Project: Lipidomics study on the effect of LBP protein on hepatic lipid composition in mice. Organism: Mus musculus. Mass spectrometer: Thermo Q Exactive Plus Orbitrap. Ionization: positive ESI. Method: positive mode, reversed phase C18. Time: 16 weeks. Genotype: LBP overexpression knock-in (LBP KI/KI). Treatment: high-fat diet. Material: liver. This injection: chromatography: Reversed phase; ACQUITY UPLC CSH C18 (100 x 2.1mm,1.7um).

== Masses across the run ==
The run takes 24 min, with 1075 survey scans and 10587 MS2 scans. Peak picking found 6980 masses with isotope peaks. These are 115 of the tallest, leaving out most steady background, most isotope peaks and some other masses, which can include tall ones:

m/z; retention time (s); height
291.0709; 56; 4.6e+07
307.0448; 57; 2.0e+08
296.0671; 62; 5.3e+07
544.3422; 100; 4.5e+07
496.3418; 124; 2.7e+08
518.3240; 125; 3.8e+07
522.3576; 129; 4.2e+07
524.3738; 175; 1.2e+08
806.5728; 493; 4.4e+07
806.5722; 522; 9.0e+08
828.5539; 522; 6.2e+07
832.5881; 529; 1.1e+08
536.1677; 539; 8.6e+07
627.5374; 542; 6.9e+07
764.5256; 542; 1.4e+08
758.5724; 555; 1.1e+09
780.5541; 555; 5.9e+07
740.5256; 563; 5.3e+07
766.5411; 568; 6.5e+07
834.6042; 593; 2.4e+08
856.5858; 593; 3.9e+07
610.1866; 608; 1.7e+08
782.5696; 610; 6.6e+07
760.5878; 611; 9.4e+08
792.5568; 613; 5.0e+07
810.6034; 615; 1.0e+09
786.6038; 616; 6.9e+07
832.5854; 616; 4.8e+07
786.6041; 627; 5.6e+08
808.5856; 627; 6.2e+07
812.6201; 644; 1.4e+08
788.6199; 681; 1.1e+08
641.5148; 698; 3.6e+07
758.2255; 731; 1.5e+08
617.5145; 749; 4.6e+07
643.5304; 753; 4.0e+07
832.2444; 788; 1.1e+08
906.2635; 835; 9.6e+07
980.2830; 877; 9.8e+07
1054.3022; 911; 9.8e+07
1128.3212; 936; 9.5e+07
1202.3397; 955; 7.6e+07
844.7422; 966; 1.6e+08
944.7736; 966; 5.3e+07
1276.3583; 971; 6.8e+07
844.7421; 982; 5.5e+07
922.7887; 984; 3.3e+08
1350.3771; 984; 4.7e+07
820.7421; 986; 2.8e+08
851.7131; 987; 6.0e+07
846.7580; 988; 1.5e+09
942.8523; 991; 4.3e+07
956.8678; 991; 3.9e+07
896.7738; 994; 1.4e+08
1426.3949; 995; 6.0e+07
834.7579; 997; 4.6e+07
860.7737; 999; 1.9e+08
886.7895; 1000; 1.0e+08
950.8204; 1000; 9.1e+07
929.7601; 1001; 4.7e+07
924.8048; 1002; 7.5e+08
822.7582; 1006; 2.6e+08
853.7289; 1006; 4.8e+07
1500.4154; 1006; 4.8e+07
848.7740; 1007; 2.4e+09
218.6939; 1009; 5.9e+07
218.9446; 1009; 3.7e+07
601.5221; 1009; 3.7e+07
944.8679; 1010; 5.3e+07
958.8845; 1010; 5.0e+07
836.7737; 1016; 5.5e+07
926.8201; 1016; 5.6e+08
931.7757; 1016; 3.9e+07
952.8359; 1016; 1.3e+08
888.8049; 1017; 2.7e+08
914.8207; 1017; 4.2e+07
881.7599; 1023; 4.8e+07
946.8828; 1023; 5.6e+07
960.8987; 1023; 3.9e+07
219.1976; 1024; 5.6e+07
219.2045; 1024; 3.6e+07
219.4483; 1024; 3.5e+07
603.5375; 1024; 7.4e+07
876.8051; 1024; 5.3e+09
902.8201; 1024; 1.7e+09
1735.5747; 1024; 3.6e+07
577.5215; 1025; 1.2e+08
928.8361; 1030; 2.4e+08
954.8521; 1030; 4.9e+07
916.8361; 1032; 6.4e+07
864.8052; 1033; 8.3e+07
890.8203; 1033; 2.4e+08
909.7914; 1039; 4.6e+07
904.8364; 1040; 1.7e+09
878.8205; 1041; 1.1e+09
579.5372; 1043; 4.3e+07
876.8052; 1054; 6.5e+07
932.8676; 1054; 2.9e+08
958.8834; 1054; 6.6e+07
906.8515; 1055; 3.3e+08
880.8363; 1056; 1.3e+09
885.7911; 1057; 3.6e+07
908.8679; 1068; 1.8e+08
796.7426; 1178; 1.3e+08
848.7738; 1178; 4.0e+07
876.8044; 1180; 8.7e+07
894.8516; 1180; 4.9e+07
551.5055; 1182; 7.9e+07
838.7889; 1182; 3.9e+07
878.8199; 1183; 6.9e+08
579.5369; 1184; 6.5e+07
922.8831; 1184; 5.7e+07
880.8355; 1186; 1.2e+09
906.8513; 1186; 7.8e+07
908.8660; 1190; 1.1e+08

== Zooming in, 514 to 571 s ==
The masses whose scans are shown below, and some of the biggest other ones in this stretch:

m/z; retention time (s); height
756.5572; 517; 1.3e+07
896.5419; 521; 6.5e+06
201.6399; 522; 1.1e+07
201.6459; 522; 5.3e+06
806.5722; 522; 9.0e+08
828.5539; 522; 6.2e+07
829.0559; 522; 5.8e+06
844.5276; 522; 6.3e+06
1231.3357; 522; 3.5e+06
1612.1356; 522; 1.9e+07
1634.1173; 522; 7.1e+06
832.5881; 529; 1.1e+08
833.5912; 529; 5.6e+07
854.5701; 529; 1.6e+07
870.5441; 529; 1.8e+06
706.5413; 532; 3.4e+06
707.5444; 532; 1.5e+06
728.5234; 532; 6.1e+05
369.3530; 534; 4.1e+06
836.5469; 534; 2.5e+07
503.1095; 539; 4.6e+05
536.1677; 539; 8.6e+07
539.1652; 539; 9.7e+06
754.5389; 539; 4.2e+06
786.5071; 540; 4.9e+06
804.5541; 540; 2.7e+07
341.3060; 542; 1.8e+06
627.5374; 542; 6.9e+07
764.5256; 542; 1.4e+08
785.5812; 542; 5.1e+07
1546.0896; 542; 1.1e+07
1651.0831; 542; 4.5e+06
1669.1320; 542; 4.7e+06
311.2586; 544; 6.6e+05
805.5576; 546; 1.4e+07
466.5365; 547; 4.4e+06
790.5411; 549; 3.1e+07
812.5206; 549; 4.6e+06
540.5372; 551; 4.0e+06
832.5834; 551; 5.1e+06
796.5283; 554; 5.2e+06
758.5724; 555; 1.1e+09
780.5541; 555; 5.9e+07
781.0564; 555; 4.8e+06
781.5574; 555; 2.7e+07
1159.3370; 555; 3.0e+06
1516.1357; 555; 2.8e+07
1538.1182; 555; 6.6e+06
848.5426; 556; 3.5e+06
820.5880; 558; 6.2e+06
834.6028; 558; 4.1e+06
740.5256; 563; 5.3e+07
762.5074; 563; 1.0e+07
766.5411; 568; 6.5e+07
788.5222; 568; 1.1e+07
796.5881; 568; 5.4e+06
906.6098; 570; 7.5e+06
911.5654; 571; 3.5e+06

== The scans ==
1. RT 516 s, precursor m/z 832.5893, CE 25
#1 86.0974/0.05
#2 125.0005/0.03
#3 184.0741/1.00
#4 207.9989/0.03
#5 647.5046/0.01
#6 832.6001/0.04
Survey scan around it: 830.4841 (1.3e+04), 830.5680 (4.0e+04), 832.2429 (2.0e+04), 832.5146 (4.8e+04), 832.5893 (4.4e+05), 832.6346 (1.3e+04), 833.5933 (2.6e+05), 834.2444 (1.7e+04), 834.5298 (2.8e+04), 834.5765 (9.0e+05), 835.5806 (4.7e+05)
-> Lipid: PC 40:7 (C48H82NO8P, [M+H]+).
Annotated peaks: m/z 832.6001 C48H83NO8P+ precursor | m/z 184.0741 C5H15NO4P+ | m/z 86.0974 C5H12N+

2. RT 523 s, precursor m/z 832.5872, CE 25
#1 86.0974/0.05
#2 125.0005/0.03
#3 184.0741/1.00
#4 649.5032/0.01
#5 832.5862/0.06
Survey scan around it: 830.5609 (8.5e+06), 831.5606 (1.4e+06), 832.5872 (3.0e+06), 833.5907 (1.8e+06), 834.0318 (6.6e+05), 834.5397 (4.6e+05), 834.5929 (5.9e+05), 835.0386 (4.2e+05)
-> Ion C48H83NO8P+, likely [M+H]+ of C48H82NO8P; structure open. (p = 1.00). Likely class: Glycerophospholipids.
Annotated peaks: m/z 832.5862 C48H83NO8P+ precursor | m/z 184.0741 C5H15NO4P+ | m/z 86.0974 C5H12N+

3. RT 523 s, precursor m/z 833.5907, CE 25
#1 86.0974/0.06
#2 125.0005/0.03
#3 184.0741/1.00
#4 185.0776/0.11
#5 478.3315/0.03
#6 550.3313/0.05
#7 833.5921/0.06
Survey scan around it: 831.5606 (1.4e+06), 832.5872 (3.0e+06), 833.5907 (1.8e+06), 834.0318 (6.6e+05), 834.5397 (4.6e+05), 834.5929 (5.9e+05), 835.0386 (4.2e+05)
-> Lipid PC 40:7 (C48H82NO8P, [M+H]+); chains and positions are not fixed. What was isolated is the M+1 isotope of that ion. (p = 0.93)

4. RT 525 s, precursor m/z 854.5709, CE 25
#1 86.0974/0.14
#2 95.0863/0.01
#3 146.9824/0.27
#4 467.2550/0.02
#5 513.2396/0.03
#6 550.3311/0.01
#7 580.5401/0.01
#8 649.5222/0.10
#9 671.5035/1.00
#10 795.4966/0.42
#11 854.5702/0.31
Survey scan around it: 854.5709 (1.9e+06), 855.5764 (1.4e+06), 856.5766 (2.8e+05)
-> Appears at about the same time as scan 1, and together they fit one molecule, C48H82NO8P, as [M+H]+ there and [M+Na]+ here. So this ion is probably C48H82NNaO8P+.
Annotated peaks: m/z 854.5702 C48H82NNaO8P+ precursor | m/z 671.5035 C36H73NaO7P+ | m/z 146.9824 C2H5NaO4P+ | m/z 86.0974 C5H12N+

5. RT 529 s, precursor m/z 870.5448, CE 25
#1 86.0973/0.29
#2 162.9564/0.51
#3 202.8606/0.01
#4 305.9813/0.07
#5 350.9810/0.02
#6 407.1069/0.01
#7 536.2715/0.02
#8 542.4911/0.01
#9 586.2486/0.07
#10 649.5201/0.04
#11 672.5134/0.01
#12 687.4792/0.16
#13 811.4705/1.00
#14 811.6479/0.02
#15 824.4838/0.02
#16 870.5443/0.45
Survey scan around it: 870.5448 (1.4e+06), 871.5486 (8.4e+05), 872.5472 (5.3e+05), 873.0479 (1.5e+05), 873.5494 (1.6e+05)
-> This mass peaks at the same time as that of scan 1, and together they fit one molecule, C48H82NO8P, as [M+H]+ there and [M+K]+ here. So this ion is probably C48H82KNO8P+.

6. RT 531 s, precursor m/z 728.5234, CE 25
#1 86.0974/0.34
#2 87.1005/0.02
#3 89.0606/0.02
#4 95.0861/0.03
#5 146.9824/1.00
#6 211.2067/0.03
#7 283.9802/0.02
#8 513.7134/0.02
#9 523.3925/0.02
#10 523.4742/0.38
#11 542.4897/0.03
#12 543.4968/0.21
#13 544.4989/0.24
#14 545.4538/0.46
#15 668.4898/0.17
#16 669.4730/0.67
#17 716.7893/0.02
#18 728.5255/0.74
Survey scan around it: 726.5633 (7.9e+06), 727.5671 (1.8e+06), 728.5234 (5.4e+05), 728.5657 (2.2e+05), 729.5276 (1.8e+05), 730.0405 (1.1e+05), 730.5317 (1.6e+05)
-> Ion formula probably C38H76NNaO8P+. (p = 0.85). Likely class: Glycerophospholipids. A better scan would help confirm this.
Annotated peaks: m/z 728.5255 C38H76NNaO8P+ precursor | m/z 544.4989 C32H66NO5+ | m/z 146.9824 C2H5NaO4P+ | m/z 86.0974 C5H12N+

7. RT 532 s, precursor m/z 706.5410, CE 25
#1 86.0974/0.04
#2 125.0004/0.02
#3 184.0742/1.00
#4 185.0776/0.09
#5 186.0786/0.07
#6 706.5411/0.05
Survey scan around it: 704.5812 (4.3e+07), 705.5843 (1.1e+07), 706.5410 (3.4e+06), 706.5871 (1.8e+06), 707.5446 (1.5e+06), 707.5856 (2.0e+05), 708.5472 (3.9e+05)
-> phosphatidylcholine; PC 30:0; C38H76NO8P; [M+H]+. Sum composition; the individual chains are not resolved.
Annotated peaks: m/z 706.5411 C38H77NO8P+ precursor | m/z 184.0742 C5H15NO4P+

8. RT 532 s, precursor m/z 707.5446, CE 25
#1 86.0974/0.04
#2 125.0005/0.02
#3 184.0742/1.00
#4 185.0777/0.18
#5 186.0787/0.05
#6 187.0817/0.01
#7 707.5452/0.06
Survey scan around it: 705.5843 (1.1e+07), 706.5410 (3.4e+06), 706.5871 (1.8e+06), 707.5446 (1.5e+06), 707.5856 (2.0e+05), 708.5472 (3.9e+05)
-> Likely the lipid PC 30:0 (C38H76NO8P, [M+H]+). What was isolated is the M+1 isotope of that ion. (p = 0.90)

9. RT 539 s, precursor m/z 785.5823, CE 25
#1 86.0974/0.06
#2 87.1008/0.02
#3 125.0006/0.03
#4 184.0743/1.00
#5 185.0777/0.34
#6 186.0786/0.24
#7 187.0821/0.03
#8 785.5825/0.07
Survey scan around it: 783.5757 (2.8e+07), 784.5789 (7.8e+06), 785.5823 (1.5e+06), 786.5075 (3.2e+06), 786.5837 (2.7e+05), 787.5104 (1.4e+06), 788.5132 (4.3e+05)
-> Ion formula probably C43H82N2O8P+. Another ion of the same compound would help confirm this. (p = 0.63).
Annotated peaks: m/z 785.5825 C43H82N2O8P+ precursor | m/z 184.0743 C5H15NO4P+ | m/z 86.0974 C5H12N+

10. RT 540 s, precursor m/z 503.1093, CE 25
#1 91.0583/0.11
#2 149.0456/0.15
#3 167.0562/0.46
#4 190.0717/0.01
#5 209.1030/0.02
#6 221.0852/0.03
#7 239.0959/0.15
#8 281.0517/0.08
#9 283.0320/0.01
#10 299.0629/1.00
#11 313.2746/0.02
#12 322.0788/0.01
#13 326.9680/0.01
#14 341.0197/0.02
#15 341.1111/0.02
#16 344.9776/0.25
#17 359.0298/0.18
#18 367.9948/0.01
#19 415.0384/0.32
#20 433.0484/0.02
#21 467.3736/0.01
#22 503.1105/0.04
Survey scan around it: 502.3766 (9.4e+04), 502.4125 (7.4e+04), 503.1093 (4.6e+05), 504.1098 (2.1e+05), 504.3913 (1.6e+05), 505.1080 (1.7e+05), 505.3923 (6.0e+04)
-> Reads as siloxane background ion. (p = 0.95)

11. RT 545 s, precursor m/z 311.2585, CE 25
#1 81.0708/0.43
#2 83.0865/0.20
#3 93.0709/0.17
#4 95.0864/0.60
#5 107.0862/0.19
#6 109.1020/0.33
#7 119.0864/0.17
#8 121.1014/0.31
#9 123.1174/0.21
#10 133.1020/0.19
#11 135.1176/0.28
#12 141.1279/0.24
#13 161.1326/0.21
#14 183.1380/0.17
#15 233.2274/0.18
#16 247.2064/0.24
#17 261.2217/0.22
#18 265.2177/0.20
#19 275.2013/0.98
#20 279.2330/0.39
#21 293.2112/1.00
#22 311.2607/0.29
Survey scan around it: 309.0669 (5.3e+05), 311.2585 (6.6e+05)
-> The ion is C19H35O3+. May be an in-source fragment. (p = 0.97).
Annotated peaks: m/z 311.2607 C19H35O3+ precursor | m/z 279.2330 C18H31O2+ | m/z 265.2177 C17H29O2+ | m/z 233.2274 C17H29+ | m/z 141.1279 C9H17O+ | m/z 135.1176 C10H15+ | m/z 133.1020 C10H13+ | m/z 123.1174 C9H15+ | m/z 121.1014 C9H13+ | m/z 119.0864 C9H11+ | m/z 109.1020 C8H13+ | m/z 107.0862 C8H11+ | m/z 95.0864 C7H11+ | m/z 93.0709 C7H9+ | m/z 83.0865 C6H11+ | m/z 81.0708 C6H9+

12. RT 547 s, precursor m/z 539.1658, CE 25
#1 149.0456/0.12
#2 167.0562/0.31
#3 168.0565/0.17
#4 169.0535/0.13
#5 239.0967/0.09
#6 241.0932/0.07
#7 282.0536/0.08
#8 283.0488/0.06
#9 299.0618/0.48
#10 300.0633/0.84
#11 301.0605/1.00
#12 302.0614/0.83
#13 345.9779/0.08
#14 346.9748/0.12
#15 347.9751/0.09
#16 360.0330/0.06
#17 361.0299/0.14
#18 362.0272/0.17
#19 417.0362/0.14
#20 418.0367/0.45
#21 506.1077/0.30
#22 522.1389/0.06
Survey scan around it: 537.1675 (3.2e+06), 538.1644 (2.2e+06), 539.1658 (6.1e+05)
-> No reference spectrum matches. Ranked ion formulas (unconfirmed): C23H23N8O8+ 0.13; C22H27N4O12+ 0.12. Low-mass fragments fit 168.0565 C10H6N3+, 149.0456 C5H9O5+.

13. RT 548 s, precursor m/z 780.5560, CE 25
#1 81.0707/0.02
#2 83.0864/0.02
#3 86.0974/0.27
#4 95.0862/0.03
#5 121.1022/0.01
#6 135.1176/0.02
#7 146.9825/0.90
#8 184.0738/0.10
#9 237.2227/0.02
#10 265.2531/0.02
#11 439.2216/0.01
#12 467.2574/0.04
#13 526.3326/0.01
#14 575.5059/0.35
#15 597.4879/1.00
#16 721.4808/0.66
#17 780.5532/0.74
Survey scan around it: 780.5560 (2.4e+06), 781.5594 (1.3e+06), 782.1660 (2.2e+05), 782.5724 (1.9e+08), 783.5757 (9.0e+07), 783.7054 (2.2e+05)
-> Ion C42H80NNaO8P+, likely [M+Na]+ of C42H80NO8P; structure open. (p = 0.98). Likely class: Glycerophospholipids.
Annotated peaks: m/z 780.5532 C42H80NNaO8P+ precursor | m/z 721.4808 C39H71NaO8P+ | m/z 467.2574 C23H41NaO6P+ | m/z 146.9825 C2H5NaO4P+ | m/z 86.0974 C5H12N+

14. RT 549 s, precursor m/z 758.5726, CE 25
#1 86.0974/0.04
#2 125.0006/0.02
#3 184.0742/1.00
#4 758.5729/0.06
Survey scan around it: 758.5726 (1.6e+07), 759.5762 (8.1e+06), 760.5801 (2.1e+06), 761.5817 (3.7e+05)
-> Appears at about the same time as scan 13, and the two masses fit one molecule, C42H80NO8P, as [M+Na]+ there and [M+H]+ here. Lipid PC 34:2 (C42H80NO8P, [M+H]+); chains and positions are not fixed. (p = 0.99).
Annotated peaks: m/z 758.5729 C42H81NO8P+ precursor | m/z 184.0742 C5H15NO4P+

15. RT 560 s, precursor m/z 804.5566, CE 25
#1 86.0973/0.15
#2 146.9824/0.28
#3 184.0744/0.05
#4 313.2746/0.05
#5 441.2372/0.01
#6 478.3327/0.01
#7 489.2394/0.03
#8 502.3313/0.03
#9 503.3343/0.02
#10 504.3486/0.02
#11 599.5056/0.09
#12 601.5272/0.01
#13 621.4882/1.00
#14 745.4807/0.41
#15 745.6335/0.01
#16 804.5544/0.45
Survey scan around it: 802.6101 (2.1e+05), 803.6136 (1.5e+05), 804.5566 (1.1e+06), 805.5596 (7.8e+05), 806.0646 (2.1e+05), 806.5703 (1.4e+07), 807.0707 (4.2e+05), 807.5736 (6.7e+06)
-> Ion C44H80NNaO8P+, likely [M+Na]+ of C44H80NO8P; structure open. (p = 0.94). Likely class: Glycerophospholipids.
Annotated peaks: m/z 804.5544 C44H80NNaO8P+ precursor | m/z 599.5056 C37H68NaO4+ | m/z 146.9824 C2H5NaO4P+ | m/z 86.0973 C5H12N+

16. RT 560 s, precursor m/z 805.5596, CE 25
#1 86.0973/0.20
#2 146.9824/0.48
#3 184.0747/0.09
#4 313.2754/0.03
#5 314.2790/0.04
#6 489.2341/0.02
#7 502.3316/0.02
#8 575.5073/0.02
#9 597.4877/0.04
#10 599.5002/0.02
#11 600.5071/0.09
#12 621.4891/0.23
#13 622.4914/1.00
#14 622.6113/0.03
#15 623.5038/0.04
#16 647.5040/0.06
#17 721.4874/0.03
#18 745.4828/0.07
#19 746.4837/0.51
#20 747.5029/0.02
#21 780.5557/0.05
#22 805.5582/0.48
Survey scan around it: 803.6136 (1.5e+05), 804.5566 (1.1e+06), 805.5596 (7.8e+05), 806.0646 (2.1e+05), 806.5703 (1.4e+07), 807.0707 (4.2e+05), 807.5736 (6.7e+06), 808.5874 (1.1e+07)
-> Likely the lipid PC 38:7 (C46H78NO8P, [M+H]+). What was isolated is the M+1 isotope of that ion. (p = 0.87)

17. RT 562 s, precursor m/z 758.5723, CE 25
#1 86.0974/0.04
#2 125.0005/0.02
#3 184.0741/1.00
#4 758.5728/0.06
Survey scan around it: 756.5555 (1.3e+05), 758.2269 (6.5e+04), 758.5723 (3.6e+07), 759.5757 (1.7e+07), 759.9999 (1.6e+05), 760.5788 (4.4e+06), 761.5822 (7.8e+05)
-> This mass peaks at the same time as that of scan 13, and the two masses fit one molecule, C42H80NO8P, as [M+Na]+ there and [M+H]+ here. Lipid PC 34:2 (C42H80NO8P, [M+H]+); chains and positions are not fixed. (p = 0.99).
Annotated peaks: m/z 758.5728 C42H81NO8P+ precursor | m/z 184.0741 C5H15NO4P+ | m/z 86.0974 C5H12N+

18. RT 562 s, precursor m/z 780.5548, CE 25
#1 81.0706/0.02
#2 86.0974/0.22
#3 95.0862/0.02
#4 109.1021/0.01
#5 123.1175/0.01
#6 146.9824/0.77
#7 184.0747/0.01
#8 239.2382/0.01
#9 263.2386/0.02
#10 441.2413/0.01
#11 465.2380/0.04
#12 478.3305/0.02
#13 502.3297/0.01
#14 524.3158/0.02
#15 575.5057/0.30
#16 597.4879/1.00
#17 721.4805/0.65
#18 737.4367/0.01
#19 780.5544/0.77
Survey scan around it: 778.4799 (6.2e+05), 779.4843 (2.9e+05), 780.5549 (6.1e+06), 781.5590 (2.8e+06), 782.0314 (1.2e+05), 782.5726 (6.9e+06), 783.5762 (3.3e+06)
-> This mass peaks at the same time as that of scan 14, and together they fit one molecule, C42H80NO8P, as [M+H]+ there and [M+Na]+ here. The ion is then C42H80NNaO8P+.
Annotated peaks: m/z 780.5544 C42H80NNaO8P+ precursor | m/z 146.9824 C2H5NaO4P+ | m/z 86.0974 C5H12N+

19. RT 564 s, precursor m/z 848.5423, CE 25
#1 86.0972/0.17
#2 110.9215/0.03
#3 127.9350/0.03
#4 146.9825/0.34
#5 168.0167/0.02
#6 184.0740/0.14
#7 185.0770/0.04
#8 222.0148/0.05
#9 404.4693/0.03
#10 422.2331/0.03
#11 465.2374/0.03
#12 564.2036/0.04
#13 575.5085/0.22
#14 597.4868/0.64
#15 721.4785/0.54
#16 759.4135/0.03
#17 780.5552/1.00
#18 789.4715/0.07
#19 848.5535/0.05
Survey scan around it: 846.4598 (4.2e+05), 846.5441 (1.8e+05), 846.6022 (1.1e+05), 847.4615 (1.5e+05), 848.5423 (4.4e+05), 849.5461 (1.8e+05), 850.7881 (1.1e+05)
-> The ion is C45H80NNaO10P+. Another ion of the same compound would help confirm this. (p = 0.95).
Annotated peaks: m/z 848.5535 C45H80NNaO10P+ precursor | m/z 789.4715 C42H71NaO10P+ | m/z 575.5085 C37H67O4+ | m/z 222.0148 C4H10NNaO6P+ | m/z 146.9825 C2H5NaO4P+ | m/z 86.0972 C5H12N+

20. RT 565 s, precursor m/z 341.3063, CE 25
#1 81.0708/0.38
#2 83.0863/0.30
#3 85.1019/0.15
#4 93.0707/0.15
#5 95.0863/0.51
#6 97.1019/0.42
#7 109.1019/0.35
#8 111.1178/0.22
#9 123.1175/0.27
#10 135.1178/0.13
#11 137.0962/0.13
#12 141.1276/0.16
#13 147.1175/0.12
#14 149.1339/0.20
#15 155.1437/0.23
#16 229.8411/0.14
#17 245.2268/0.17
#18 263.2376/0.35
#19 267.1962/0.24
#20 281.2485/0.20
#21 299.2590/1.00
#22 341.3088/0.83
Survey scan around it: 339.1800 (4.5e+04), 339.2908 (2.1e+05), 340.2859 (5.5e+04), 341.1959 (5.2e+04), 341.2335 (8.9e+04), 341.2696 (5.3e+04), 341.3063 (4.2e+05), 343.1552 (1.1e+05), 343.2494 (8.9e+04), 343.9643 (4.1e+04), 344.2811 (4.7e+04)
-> Ion C21H41O3+, likely [M+H]+ of C21H40O3; structure open. (p = 0.83).
Annotated peaks: m/z 341.3088 C21H41O3+ precursor | m/z 155.1437 C10H19O+ | m/z 149.1339 C11H17+ | m/z 147.1175 C11H15+ | m/z 141.1276 C9H17O+ | m/z 135.1178 C10H15+ | m/z 123.1175 C9H15+ | m/z 111.1178 C8H15+ | m/z 109.1019 C8H13+ | m/z 97.1019 C7H13+ | m/z 95.0863 C7H11+ | m/z 93.0707 C7H9+ | m/z 85.1019 C6H13+ | m/z 83.0863 C6H11+ | m/z 81.0708 C6H9+

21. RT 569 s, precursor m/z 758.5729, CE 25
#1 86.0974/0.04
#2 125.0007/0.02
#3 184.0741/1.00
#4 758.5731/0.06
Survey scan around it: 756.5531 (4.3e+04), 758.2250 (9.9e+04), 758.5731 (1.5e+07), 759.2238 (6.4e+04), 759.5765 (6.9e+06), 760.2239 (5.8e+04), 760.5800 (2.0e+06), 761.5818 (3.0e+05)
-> This mass peaks at the same time as that of scan 13, and together they fit one molecule, C42H80NO8P, as [M+Na]+ there and [M+H]+ here. Lipid PC 34:2 (C42H80NO8P, [M+H]+); chains and positions are not fixed. (p = 0.99).
Annotated peaks: m/z 758.5731 C42H81NO8P+ precursor | m/z 184.0741 C5H15NO4P+

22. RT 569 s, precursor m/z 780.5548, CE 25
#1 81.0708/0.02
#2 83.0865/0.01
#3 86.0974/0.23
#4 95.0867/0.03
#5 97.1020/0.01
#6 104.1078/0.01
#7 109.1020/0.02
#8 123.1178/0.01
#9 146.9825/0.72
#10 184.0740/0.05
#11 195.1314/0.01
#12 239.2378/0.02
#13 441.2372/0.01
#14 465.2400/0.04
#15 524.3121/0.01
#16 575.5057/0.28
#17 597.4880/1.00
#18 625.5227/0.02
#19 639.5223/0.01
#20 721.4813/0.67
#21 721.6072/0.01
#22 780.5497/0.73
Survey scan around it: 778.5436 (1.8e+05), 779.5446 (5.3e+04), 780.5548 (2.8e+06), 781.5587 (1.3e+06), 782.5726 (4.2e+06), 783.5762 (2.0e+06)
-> This mass peaks at the same time as that of scan 14, and the two masses fit one molecule, C42H80NO8P, as [M+H]+ there and [M+Na]+ here. So this ion is probably C42H80NNaO8P+.
Annotated peaks: m/z 780.5497 C42H80NNaO8P+ precursor | m/z 721.4813 C39H71NaO8P+ | m/z 465.2400 C23H39NaO6P+ | m/z 146.9825 C2H5NaO4P+ | m/z 86.0974 C5H12N+

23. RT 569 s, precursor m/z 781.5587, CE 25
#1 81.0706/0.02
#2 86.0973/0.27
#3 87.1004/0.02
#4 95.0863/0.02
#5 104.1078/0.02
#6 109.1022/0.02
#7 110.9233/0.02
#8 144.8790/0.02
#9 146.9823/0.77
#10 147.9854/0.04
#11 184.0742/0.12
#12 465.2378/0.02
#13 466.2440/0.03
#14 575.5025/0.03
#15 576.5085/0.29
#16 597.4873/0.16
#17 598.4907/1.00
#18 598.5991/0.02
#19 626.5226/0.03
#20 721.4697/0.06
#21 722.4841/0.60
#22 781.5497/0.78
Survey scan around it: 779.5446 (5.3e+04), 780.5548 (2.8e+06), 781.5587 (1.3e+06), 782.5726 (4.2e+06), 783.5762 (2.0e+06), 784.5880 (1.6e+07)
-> Lipid PC 36:5 (C44H78NO8P, [M+H]+); chains and positions are not fixed. What was isolated is the M+1 isotope of that ion. (p = 0.90)

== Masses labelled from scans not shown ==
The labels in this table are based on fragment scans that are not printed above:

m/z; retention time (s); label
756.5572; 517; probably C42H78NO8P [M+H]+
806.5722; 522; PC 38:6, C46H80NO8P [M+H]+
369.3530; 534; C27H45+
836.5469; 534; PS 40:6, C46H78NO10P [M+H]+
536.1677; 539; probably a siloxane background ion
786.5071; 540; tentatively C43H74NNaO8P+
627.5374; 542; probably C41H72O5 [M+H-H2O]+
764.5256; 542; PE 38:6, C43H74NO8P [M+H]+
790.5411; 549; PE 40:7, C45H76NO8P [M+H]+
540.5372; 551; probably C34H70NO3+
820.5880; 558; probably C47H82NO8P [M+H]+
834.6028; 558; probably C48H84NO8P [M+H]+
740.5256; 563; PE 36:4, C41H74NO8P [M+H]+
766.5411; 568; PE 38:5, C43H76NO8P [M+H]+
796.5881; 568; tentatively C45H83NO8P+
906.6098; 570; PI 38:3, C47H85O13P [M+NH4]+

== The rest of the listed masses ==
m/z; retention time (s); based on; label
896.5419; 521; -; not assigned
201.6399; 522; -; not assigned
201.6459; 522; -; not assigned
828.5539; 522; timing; probably [M+Na]+ of the molecule that gives 806.5722 (PC 38:6)
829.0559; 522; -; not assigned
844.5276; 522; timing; probably [M+K]+ of the molecule that gives 806.5722 (PC 38:6)
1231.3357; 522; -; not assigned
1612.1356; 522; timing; probably [2M+H]+ of the molecule that gives 806.5722 (PC 38:6)
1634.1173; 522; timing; probably [2M+Na]+ of the molecule that gives 806.5722 (PC 38:6)
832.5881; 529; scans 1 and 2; PC 40:7, C48H82NO8P [M+H]+
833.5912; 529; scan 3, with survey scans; probably an isotope peak of 832.5881
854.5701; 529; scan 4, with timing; probably [M+Na]+ of the molecule that gives 832.5881 (PC 40:7)
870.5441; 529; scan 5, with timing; probably [M+K]+ of the molecule that gives 832.5881 (PC 40:7)
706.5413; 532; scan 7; PC 30:0, C38H76NO8P [M+H]+
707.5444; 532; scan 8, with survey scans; probably an isotope peak of 706.5413
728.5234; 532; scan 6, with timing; probably [M+Na]+ of the molecule that gives 706.5413 (PC 30:0)
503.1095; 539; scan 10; probably a siloxane background ion
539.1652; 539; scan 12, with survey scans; probably an isotope peak of 536.1677
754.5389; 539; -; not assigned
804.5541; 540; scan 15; probably C44H80NO8P [M+Na]+
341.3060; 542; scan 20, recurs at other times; probably C21H40O3 [M+H]+ (perhaps background, or a peak's tail)
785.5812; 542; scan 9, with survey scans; probably an isotope peak of 782.5721, and not the ion that its scan alone suggests
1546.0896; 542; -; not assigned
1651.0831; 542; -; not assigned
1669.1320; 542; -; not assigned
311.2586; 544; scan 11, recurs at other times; probably C19H35O3+ (perhaps background, or a peak's tail)
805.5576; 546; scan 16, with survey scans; probably an isotope peak of 804.5541
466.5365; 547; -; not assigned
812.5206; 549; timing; probably [M+Na]+ of the molecule that gives 790.5411 (PE 40:7)
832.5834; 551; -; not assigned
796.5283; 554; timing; probably [M+K]+ of the molecule that gives 758.5724 (PC 34:2)
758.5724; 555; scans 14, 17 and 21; PC 34:2, C42H80NO8P [M+H]+
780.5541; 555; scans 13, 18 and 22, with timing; probably [M+Na]+ of the molecule that gives 758.5724 (PC 34:2)
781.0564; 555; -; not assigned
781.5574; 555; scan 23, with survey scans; probably an isotope peak of 780.5541
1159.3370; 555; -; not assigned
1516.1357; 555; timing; probably [2M+H]+ of the molecule that gives 758.5724 (PC 34:2)
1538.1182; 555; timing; probably [2M+Na]+ of the molecule that gives 758.5724 (PC 34:2)
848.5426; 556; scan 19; probably C45H80NNaO10P+
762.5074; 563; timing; probably [M+Na]+ of the molecule that gives 740.5256 (PE 36:4)
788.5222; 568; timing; probably [M+Na]+ of the molecule that gives 766.5411 (PE 38:5)
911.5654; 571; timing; probably [M+Na]+ of the molecule that gives 906.6098 (PI 38:3)

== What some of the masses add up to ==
- At 522 s, 5 masses probably come from one molecule, PC 38:6 (C46H80NO8P): 806.5722 [M+H]+, 828.5539 [M+Na]+, 844.5276 [M+K]+, 1612.1356 [2M+H]+ and 1634.1173 [2M+Na]+.
- At 529 s, 3 masses probably come from one molecule, PC 40:7 (C48H82NO8P): 832.5881 [M+H]+, 854.5701 [M+Na]+ and 870.5441 [M+K]+.
- At 532 s, 2 masses probably come from one molecule, PC 30:0 (C38H76NO8P): 706.5413 [M+H]+ and 728.5234 [M+Na]+.
- At 549 s, 2 masses probably come from one molecule, PE 40:7 (C45H76NO8P): 790.5411 [M+H]+ and 812.5206 [M+Na]+.
- At 555 s, 5 masses probably come from one molecule, PC 34:2 (C42H80NO8P): 758.5724 [M+H]+, 780.5541 [M+Na]+, 796.5283 [M+K]+, 1516.1357 [2M+H]+ and 1538.1182 [2M+Na]+.
- At 563 s, 2 masses probably come from one molecule, PE 36:4 (C41H74NO8P): 740.5256 [M+H]+ and 762.5074 [M+Na]+.
- At 568 s, 2 masses probably come from one molecule, PE 38:5 (C43H76NO8P): 766.5411 [M+H]+ and 788.5222 [M+Na]+.
- At 570 s, 2 masses probably come from one molecule, PI 38:3 (C47H85O13P): 906.6098 [M+NH4]+ and 911.5654 [M+Na]+.